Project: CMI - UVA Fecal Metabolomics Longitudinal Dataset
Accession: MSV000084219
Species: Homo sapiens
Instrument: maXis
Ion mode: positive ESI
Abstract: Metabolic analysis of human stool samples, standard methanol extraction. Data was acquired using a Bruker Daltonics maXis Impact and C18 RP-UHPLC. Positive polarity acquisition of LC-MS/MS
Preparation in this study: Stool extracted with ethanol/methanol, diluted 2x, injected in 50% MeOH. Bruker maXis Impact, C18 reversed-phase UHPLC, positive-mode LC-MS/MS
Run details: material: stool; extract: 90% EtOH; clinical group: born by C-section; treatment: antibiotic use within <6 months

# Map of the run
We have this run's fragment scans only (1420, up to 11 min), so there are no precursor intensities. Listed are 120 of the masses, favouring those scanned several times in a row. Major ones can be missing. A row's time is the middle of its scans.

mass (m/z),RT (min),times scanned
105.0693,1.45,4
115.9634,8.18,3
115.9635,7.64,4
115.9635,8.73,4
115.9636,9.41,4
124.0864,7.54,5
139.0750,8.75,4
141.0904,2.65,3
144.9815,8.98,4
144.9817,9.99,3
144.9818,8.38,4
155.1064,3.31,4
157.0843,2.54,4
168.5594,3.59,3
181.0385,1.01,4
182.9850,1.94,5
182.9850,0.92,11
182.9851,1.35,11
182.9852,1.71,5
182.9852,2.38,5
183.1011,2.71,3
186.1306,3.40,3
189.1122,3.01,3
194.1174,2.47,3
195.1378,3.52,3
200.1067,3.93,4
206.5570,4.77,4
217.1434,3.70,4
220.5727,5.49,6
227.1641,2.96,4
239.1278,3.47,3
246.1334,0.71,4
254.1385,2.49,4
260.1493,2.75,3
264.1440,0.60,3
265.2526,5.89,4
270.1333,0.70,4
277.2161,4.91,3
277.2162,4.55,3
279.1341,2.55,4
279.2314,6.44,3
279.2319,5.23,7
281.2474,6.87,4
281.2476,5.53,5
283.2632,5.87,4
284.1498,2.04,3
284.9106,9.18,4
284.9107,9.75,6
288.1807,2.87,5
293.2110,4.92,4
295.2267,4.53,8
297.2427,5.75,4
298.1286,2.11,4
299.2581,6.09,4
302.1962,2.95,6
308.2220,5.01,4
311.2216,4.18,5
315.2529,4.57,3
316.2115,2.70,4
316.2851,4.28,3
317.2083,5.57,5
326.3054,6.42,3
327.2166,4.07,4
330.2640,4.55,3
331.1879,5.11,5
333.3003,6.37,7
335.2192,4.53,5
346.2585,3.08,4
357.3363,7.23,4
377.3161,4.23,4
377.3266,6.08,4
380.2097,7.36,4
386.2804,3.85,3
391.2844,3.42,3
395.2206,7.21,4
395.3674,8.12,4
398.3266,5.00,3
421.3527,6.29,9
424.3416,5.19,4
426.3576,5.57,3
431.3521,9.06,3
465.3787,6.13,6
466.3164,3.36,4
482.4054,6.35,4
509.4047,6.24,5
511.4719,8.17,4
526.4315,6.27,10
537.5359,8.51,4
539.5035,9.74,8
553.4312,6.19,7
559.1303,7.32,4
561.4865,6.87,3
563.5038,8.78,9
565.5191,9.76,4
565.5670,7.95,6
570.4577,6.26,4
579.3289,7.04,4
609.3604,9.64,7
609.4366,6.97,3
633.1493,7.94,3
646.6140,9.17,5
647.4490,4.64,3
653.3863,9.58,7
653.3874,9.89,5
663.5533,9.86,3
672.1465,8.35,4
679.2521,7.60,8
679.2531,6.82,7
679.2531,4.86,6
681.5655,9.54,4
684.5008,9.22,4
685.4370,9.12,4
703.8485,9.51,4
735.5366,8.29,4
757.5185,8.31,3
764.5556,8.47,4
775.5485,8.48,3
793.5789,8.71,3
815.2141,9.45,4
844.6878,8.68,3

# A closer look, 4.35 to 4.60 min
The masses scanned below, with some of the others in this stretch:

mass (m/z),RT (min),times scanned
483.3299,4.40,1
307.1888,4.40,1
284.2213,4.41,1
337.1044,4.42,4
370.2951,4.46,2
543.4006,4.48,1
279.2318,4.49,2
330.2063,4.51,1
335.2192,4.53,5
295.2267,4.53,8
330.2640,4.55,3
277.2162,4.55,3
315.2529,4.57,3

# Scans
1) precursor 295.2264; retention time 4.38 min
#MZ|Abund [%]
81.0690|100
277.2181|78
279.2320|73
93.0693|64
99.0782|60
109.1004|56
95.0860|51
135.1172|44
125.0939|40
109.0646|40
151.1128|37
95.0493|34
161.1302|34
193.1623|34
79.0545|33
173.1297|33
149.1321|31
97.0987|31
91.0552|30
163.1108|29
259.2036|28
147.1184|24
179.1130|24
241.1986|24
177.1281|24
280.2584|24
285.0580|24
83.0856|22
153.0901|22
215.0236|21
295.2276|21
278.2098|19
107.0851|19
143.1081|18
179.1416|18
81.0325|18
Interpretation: Ion formula C18H31O3+; adduct and structure open.

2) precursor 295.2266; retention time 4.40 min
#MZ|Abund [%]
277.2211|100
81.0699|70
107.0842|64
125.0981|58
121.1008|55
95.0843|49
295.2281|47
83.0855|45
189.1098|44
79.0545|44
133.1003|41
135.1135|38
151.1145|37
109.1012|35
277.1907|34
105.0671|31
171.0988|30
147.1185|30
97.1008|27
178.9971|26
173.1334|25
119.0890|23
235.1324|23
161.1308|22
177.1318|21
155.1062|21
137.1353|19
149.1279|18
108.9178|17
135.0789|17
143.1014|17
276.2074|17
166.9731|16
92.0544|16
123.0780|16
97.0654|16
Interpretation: Ion formula C18H31O3+; adduct and structure open. Much of the strong signal is not assigned to this ion.

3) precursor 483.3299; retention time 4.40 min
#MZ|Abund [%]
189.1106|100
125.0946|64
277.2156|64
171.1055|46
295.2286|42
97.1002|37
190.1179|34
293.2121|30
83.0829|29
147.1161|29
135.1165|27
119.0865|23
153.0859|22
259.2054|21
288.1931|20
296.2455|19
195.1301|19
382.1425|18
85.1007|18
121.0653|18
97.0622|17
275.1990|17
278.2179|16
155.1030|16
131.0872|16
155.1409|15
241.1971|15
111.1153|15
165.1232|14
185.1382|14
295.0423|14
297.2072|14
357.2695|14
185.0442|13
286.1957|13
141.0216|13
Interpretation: Tentative composition C27H47O7+. This spectrum alone may not be enough to confirm it.

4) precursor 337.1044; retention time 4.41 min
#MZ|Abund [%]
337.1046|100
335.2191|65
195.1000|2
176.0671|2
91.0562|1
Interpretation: Tentative composition C18H18NaO5+. This ion alone may not settle the call.

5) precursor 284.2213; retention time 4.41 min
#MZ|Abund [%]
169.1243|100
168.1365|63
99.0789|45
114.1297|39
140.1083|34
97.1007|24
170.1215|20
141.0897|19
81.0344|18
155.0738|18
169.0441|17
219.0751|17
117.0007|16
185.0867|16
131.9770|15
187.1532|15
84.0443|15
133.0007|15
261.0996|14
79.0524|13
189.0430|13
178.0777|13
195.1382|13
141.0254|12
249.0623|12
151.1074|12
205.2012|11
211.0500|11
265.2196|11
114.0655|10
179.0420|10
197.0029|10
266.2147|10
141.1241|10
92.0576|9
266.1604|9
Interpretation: Small ions: 97.1007 C7H13+, 84.0443 C4H6NO+. No confident formula. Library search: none.

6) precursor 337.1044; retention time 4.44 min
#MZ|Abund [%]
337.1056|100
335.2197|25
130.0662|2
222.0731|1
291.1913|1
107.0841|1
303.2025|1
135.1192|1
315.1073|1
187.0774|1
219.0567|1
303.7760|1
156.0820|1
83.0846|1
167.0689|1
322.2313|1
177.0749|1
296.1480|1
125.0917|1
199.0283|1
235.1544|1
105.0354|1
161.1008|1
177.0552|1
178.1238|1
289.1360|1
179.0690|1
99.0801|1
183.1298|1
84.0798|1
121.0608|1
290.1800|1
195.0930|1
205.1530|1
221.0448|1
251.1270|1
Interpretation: Tentative composition C18H18NaO5+. This ion alone may not settle the call.

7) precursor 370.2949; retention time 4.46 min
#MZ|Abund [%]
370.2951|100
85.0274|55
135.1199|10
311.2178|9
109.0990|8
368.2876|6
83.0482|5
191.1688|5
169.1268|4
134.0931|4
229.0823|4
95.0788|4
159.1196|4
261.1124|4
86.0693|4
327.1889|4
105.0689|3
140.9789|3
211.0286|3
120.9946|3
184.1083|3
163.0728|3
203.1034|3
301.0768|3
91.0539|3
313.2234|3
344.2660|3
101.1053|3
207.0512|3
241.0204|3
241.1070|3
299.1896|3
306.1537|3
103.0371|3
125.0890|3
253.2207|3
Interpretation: Ion formula C21H40NO4+; adduct and structure open. Confidence 0.98.
Peak assignments:
83.0482 C5H7O+
85.0274 C4H5O2+
91.0539 C7H7+
105.0689 C8H9+
370.2951 C21H40NO4+ precursor

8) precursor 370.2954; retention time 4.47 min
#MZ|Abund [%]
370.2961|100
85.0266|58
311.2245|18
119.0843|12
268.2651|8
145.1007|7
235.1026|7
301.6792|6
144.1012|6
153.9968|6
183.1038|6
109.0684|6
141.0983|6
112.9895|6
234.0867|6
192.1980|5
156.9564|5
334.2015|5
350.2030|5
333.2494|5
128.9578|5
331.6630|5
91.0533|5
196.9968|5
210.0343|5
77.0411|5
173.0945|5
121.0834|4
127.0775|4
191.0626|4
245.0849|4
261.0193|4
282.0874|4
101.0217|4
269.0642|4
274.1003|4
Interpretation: Ion formula C21H40NO4+; adduct and structure open.

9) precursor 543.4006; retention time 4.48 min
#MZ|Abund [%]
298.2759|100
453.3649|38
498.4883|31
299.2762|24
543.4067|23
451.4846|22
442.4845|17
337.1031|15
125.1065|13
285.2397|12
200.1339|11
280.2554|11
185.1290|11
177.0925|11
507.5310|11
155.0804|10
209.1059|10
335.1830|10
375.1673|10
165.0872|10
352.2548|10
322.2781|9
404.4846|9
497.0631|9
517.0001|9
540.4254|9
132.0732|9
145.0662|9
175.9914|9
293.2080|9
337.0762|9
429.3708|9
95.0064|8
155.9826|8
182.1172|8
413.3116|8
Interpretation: Small ions: 125.1065 C7H13N2+. No confident formula. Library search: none.

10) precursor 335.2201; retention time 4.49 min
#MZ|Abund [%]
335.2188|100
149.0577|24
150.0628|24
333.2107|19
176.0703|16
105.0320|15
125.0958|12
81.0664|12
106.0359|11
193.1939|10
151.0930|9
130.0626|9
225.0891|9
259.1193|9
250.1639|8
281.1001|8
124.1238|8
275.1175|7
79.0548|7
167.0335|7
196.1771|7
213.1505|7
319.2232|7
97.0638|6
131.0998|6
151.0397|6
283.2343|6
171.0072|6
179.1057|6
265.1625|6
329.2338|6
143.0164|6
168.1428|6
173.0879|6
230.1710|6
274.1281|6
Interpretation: Tentative composition C18H32NaO4+. This scan alone may not settle the call.

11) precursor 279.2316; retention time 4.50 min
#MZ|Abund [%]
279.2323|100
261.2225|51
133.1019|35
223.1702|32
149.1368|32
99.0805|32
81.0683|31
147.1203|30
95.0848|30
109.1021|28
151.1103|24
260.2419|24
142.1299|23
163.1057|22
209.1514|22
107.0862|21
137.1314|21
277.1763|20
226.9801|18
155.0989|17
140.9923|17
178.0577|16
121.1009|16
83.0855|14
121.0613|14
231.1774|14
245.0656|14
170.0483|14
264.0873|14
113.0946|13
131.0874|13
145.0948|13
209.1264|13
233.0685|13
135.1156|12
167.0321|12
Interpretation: Ion formula C18H31O2+; adduct and structure open. This scan alone may not settle the call.

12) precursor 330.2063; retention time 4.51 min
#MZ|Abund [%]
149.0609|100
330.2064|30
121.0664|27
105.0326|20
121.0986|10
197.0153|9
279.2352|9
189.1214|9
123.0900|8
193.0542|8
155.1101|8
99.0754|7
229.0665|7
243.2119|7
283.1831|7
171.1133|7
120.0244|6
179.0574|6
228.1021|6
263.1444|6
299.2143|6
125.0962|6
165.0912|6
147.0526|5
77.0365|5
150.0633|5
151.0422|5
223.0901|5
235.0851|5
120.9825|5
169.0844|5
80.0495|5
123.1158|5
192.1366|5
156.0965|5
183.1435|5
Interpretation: Ion formula C20H28NO3+; adduct and structure open.

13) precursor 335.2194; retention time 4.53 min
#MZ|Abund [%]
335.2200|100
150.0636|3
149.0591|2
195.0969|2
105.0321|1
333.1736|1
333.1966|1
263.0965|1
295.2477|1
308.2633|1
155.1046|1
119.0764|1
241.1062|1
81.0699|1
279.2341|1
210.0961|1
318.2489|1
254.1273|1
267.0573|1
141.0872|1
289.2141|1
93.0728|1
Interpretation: Tentative composition C18H32NaO4+.

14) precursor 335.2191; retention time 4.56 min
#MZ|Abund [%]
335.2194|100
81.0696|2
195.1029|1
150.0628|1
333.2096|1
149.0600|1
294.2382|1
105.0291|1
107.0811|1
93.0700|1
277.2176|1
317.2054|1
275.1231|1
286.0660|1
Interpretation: Tentative composition C18H32NaO4+. This scan alone may not settle the call.

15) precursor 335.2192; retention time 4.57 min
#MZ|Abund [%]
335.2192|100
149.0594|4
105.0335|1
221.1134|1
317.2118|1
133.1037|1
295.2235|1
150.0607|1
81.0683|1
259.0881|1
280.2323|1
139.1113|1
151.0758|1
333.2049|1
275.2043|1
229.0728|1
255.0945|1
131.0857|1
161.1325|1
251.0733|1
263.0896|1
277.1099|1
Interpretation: Tentative composition C18H32NaO4+. Confidence 0.79.
Peak assignments:
105.0335 C7H5O+
131.0857 C10H11+
139.1113 C9H15O+
149.0594 C9H9O2+
151.0758 C9H11O2+
161.1325 C12H17+
221.1134 C11H18NaO3+
335.2192 C18H32NaO4+ precursor

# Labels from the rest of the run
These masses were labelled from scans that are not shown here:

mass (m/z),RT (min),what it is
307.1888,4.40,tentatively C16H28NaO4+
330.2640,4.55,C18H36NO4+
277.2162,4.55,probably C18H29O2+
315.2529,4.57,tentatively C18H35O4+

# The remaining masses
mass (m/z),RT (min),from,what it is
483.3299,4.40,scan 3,tentatively C27H47O7+
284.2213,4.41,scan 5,unassigned
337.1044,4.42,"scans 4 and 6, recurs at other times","tentatively C18H18NaO5+ (perhaps background, or a peak's tail)"
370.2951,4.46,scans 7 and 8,C21H40NO4+
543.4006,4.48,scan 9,unassigned
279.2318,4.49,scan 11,probably C18H31O2+
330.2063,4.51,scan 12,probably C20H28NO3+
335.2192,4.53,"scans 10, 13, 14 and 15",tentatively C18H32NaO4+
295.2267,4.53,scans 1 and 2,probably C18H31O3+